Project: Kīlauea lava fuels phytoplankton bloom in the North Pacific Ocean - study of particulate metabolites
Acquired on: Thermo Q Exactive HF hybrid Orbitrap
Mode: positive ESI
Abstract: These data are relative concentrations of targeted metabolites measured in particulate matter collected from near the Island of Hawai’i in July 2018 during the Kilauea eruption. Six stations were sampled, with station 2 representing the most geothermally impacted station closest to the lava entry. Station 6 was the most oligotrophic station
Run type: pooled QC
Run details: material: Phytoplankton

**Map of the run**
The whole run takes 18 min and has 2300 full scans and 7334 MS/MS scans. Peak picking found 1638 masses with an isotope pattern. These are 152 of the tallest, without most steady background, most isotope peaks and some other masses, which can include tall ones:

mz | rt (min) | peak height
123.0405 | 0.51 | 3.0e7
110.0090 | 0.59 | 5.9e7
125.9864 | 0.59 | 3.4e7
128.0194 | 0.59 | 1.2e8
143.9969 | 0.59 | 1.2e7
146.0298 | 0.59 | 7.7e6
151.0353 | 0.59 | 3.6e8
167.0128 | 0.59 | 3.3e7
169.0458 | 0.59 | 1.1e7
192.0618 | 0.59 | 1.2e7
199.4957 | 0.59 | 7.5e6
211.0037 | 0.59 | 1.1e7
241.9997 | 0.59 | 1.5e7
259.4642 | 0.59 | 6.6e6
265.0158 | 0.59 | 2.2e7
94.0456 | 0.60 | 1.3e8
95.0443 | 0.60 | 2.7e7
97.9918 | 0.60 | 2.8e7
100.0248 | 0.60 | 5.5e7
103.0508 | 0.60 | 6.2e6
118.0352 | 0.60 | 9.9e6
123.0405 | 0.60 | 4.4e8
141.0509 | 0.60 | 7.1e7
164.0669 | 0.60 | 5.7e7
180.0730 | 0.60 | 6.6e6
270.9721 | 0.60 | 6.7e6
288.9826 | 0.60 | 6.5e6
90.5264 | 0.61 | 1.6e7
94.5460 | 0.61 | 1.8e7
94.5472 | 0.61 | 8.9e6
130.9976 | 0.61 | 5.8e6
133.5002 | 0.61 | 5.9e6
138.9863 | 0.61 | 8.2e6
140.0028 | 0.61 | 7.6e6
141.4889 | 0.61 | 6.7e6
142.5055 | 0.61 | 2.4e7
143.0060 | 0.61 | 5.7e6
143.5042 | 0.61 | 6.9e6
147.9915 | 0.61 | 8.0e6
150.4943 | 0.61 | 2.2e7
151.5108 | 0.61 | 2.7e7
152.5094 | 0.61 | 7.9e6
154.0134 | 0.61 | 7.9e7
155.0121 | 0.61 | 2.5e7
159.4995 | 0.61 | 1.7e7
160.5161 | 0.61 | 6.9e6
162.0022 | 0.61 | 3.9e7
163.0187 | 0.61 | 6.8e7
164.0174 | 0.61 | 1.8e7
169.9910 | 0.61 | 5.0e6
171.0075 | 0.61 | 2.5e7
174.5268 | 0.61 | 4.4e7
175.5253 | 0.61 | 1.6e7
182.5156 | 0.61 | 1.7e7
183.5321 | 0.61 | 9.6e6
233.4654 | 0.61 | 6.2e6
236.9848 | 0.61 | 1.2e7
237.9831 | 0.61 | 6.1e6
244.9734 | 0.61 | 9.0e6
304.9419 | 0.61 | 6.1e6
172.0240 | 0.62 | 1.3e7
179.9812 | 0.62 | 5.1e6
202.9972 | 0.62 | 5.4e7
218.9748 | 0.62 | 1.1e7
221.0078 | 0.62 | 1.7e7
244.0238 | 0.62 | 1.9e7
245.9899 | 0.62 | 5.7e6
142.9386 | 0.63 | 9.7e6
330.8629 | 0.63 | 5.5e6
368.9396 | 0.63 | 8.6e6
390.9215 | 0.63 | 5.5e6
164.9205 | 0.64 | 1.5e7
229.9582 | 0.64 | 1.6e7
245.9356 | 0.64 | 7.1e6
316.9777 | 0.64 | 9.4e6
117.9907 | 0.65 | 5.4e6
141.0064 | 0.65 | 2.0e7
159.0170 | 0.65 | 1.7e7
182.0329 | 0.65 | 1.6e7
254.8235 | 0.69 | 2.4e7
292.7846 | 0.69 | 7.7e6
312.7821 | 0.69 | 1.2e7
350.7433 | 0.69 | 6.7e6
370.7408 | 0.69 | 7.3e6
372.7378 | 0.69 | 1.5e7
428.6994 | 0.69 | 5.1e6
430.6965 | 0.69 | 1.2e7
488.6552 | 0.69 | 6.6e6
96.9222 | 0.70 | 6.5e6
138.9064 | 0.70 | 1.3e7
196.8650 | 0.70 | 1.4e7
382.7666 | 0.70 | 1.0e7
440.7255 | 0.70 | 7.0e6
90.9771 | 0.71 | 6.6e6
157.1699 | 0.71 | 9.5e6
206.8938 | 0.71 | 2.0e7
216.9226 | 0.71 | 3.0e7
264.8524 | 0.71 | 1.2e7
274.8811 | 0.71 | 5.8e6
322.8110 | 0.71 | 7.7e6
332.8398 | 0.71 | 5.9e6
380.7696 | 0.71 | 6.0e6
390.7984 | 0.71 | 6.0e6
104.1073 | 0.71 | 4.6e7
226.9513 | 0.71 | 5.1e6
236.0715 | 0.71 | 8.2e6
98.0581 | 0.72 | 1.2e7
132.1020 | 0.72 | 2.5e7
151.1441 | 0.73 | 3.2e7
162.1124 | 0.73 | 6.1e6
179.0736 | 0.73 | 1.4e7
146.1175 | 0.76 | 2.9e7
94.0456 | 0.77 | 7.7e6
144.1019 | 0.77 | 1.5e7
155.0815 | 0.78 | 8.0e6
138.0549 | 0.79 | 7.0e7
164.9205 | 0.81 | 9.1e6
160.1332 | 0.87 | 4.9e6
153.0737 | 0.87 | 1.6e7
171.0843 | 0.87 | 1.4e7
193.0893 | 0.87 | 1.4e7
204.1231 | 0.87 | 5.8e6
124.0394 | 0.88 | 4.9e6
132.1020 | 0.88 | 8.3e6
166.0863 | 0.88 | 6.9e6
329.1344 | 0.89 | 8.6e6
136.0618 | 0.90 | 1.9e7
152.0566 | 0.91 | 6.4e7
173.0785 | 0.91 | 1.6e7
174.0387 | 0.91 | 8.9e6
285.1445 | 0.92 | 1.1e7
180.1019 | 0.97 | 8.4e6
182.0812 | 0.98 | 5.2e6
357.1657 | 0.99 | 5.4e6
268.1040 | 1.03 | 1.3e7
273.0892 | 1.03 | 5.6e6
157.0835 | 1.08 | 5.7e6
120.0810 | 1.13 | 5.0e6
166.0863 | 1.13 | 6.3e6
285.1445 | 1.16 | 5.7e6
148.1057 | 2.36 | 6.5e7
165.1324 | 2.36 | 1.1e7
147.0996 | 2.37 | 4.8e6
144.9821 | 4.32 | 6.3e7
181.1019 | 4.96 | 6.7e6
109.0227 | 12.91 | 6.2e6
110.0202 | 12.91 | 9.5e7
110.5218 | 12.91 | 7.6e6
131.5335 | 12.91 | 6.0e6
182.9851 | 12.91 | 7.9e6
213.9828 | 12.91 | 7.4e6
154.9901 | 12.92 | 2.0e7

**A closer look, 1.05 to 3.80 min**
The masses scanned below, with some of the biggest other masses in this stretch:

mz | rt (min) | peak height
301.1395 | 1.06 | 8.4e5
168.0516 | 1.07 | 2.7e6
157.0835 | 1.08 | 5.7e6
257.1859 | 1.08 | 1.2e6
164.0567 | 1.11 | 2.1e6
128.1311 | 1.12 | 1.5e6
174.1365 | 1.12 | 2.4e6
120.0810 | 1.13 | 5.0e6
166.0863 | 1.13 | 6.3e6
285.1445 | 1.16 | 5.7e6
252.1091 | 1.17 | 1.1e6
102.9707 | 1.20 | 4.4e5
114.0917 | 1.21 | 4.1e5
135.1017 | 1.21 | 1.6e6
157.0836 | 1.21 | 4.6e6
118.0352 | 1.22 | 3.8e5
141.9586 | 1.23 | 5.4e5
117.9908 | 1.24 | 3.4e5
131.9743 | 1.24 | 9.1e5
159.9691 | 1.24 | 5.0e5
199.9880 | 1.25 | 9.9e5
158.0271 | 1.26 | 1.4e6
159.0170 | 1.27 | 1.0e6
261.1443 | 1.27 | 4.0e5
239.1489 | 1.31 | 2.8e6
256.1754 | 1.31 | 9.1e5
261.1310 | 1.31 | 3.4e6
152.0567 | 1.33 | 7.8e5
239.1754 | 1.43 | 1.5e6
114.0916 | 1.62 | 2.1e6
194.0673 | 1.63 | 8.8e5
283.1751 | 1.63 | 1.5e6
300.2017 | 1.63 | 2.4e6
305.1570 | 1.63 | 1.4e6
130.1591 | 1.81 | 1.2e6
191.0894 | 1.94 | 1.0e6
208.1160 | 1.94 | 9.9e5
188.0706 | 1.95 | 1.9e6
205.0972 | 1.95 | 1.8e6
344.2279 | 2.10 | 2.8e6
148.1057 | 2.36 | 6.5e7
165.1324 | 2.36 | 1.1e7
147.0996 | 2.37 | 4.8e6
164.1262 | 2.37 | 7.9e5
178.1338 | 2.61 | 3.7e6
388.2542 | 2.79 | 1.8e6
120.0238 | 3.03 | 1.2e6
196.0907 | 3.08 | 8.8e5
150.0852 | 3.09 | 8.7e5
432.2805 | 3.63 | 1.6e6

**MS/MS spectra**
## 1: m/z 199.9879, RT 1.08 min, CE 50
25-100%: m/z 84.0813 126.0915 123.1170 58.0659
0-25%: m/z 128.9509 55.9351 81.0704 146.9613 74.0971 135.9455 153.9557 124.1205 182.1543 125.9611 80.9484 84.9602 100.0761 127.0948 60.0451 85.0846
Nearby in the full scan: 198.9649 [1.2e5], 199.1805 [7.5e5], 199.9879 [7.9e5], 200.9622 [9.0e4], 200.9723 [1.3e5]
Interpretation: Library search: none. Formula: undetermined.

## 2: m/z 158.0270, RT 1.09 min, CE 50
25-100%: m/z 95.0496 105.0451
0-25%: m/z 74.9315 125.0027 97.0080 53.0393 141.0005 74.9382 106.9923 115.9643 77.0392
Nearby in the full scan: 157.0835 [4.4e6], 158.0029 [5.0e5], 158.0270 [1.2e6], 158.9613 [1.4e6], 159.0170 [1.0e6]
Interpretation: Ion formula C6H8NO2S+; adduct and structure open. (p = 1.00). Likely class: Benzene and substituted derivatives.
Assigned peaks: 53.0393 C4H5+; 77.0392 C6H5+; 95.0496 C6H7O+; 141.0005 C6H5O2S+

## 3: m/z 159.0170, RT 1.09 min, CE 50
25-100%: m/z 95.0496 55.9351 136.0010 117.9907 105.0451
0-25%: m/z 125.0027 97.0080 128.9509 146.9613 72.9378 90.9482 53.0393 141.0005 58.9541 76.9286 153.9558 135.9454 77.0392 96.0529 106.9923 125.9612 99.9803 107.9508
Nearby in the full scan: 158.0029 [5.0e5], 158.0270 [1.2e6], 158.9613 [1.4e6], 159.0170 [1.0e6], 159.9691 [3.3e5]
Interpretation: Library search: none. Formula: undetermined. The spectrum may be mixed.

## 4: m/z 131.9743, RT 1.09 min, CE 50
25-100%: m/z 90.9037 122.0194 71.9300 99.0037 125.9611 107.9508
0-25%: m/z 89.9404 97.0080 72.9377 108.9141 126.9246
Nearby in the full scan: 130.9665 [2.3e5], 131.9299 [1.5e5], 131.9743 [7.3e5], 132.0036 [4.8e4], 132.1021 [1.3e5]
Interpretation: Likely inorganic or metal-containing ion. (p = 0.80)

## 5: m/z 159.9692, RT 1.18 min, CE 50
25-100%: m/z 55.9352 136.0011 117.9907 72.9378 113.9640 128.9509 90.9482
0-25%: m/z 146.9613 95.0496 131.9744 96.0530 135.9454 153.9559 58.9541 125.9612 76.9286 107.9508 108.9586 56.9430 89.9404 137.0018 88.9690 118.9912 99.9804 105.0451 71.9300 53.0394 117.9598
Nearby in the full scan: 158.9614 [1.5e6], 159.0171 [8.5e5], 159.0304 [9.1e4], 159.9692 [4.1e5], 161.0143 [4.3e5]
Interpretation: Likely inorganic or metal-containing ion. (p = 0.80)

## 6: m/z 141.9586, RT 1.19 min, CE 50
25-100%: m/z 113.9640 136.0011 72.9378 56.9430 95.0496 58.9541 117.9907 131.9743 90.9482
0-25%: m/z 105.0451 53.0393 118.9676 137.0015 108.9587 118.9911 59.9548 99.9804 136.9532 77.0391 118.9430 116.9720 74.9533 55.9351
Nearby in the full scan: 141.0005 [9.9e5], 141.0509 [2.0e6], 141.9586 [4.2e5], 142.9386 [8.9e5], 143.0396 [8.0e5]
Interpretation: Probably not a sample metabolite as such: iron adduct ion, FeC3H4NO2+. A better scan would help confirm this. (p = 0.95) The spectrum may be mixed.

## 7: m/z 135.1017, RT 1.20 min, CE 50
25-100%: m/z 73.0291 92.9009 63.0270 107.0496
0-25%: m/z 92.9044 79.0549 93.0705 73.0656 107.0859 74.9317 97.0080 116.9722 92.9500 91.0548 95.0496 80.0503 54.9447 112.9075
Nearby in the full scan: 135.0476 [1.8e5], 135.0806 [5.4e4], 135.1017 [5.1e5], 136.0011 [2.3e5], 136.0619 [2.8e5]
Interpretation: Ion C6H15O3+, likely [M+H]+ of C6H14O3; structure open. Much of the strong signal is not assigned to this ion.

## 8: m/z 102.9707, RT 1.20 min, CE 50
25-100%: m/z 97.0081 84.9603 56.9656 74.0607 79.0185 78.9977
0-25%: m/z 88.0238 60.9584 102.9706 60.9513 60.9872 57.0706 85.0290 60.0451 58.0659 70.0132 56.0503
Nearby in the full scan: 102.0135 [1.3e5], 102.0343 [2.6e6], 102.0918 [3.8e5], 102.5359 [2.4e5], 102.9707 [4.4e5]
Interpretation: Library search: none. Formula: undetermined. Precursor loses H2O to 84.9603, CH2O2 to 56.9656.

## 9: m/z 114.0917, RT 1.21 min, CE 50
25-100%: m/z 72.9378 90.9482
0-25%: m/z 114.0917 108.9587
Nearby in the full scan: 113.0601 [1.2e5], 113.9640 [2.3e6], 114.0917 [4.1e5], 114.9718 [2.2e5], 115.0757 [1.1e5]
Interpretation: Best ion formula, uncertain: C6H12NO+. Much of the strong signal is not assigned to this ion. The spectrum may be mixed.

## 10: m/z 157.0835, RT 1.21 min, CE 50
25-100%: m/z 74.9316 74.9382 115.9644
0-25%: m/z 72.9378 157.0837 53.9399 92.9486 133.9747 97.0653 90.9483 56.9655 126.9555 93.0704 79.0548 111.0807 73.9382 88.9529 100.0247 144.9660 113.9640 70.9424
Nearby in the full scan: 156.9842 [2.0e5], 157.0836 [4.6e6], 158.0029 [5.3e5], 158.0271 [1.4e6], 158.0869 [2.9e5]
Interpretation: Elutes with scan 7, and together they fit one molecule, C6H14O3, as [M+H]+ there and [M+Na]+ here. The ion is then C6H14NaO3+.

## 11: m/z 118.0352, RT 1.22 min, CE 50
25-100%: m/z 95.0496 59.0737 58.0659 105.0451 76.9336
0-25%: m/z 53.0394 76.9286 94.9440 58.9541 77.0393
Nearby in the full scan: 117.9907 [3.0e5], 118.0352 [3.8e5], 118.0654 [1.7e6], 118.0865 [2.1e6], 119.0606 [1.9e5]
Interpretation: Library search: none. Formula: undetermined. The spectrum may be mixed.

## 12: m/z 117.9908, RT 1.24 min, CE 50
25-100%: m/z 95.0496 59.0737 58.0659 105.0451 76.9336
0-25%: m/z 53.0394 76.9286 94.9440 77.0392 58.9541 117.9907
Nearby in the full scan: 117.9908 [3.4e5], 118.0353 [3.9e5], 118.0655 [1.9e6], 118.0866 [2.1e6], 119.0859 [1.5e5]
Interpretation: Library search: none. Formula: undetermined. The spectrum may be mixed.

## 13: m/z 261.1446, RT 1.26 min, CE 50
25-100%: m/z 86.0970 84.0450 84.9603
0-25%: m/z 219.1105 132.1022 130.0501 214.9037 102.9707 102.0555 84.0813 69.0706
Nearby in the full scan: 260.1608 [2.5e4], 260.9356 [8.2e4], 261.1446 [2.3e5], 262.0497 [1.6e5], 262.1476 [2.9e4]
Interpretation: Ion C11H21N2O5+, likely [M+H]+ of C11H20N2O5; structure open. (p = 0.94). Likely class: Carboxylic acids and derivatives.
Candidates for C11H20N2O5 [M+H]+, with the chance of each: gamma-Glutamylleucine, CC(C)CC(NC(=O)CCC(N)C(=O)O)C(=O)O (0.31); gamma-Glu-Ile, CCC(C)C(NC(=O)CCC(N)C(=O)O)C(=O)O (0.14); Glu-Leu, CC(C)CC(NC(=O)C(N)CCC(=O)O)C(=O)O (0.07); not listed (0.48)
Assigned peaks: 69.0706 C5H9+; 84.0450 C4H6NO+; 84.0813 C5H10N+; 86.0970 C5H12N+; 102.0555 C4H8NO2+; 130.0501 C5H8NO3+; 132.1022 C6H14NO2+

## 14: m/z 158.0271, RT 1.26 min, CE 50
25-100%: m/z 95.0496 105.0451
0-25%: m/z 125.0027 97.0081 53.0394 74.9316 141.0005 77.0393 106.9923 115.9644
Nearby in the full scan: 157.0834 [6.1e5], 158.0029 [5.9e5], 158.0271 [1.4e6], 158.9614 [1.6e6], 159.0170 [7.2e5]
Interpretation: Ion formula C6H8NO2S+; adduct and structure open. (p = 1.00).
Assigned peaks: 53.0394 C4H5+; 77.0393 C6H5+; 95.0496 C6H7O+; 141.0005 C6H5O2S+

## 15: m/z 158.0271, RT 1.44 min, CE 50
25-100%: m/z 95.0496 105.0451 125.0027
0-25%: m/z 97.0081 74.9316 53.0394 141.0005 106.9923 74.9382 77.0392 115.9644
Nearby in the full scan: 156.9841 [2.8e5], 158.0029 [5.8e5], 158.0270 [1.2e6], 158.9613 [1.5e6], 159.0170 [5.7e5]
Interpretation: Ion formula C6H8NO2S+; adduct and structure open. (p = 1.00).
Assigned peaks: 53.0394 C4H5+; 77.0392 C6H5+; 95.0496 C6H7O+; 141.0005 C6H5O2S+

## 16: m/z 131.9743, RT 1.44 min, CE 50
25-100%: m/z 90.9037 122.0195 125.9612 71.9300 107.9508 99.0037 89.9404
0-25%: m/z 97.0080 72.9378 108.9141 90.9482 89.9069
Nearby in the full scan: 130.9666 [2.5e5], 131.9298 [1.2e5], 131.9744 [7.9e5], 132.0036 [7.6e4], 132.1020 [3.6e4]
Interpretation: Likely inorganic or metal-containing ion. (p = 0.80)

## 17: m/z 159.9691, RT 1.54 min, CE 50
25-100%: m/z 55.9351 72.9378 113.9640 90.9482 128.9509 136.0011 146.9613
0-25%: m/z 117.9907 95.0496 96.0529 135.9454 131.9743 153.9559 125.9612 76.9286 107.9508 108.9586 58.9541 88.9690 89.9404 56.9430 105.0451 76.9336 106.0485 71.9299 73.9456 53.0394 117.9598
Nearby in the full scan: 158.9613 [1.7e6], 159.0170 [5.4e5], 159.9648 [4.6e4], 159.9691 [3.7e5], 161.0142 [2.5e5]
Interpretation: Likely inorganic or metal-containing ion. (p = 0.80)

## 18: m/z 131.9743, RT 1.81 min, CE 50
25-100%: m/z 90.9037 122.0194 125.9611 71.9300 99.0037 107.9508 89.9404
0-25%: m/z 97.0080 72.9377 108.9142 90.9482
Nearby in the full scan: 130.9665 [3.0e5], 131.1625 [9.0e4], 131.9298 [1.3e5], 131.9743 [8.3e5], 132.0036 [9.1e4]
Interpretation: Likely inorganic or metal-containing ion. (p = 0.80)

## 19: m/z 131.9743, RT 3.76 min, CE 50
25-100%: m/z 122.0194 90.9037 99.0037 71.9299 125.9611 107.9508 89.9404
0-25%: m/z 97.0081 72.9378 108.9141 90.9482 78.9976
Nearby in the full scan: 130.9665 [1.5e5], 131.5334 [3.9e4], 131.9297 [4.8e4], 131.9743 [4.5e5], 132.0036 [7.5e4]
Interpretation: Likely inorganic or metal-containing ion. (p = 0.80)

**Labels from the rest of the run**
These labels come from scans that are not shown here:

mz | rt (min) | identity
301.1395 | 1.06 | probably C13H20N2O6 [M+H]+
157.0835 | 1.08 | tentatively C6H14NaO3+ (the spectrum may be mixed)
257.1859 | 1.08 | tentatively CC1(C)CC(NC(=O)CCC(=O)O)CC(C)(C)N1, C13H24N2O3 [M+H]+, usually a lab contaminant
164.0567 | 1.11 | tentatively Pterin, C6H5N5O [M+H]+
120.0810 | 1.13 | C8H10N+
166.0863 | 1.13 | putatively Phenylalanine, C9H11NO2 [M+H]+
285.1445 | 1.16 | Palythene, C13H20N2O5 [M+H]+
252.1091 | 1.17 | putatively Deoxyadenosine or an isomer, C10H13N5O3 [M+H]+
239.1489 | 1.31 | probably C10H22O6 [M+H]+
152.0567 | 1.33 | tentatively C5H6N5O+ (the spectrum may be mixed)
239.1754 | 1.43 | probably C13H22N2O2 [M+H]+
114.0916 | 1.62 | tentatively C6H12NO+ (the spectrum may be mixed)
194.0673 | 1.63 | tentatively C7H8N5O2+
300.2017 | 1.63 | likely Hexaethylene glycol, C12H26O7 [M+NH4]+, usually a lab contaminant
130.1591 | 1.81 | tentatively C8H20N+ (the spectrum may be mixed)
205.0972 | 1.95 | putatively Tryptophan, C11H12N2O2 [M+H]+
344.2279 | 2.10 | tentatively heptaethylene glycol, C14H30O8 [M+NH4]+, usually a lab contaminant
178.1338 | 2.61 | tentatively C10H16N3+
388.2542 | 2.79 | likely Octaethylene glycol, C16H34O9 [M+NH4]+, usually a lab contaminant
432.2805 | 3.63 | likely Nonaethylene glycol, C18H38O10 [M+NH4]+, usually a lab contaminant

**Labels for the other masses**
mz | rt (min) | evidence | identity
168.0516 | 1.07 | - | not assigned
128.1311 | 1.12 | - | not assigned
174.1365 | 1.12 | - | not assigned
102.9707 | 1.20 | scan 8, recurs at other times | not assigned (perhaps background, or a peak's tail)
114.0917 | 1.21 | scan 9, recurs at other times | tentatively C6H12NO+ (the spectrum may be mixed) (perhaps background, or a peak's tail)
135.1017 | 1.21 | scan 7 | probably C6H14O3 [M+H]+ (the spectrum may be mixed)
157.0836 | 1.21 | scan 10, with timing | probably [M+Na]+ of the molecule that gives 135.1017 (C6H14O3)
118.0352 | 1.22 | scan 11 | not assigned
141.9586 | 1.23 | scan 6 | probably an iron adduct ion
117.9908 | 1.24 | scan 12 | not assigned
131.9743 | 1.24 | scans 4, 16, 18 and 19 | probably an inorganic or metal-containing ion
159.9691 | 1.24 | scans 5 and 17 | probably an inorganic or metal-containing ion
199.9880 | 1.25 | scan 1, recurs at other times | not assigned (perhaps background, or a peak's tail)
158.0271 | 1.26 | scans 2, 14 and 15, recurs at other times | C6H8NO2S+ (perhaps background, or a peak's tail)
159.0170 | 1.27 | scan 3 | not assigned
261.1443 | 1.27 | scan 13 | probably C11H20N2O5 [M+H]+
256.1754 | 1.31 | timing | probably [M+NH4]+ of the molecule that gives 239.1489 (C10H22O6)
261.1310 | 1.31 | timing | probably [M+Na]+ of the molecule that gives 239.1489 (C10H22O6)
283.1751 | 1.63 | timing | probably [M+H]+ of the molecule that gives 300.2017 (likely Hexaethylene glycol), usually a lab contaminant
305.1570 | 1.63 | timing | probably [M+Na]+ of the molecule that gives 300.2017 (likely Hexaethylene glycol), usually a lab contaminant
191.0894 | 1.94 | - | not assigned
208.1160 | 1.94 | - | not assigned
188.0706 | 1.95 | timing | probably [M+H-NH3]+ of the molecule that gives 205.0972 (putatively Tryptophan)
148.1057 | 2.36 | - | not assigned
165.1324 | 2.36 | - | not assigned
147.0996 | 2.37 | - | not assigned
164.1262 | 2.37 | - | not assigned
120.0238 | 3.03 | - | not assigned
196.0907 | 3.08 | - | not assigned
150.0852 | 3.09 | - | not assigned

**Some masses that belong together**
- At 1.21 min, 2 masses probably come from one molecule, C6H14O3: 135.1017 [M+H]+ and 157.0836 [M+Na]+.
- At 1.31 min, 3 masses probably come from one molecule, C10H22O6: 239.1489 [M+H]+, 261.1310 [M+Na]+ and 256.1754 [M+NH4]+.
- At 1.63 min, 3 masses probably come from one molecule, likely Hexaethylene glycol (C12H26O7), usually a lab contaminant: 300.2017 [M+NH4]+, 283.1751 [M+H]+ and 305.1570 [M+Na]+.
- At 1.95 min, 2 masses probably come from one molecule, putatively Tryptophan (C11H12N2O2): 205.0972 [M+H]+ and 188.0706 [M+H-NH3]+.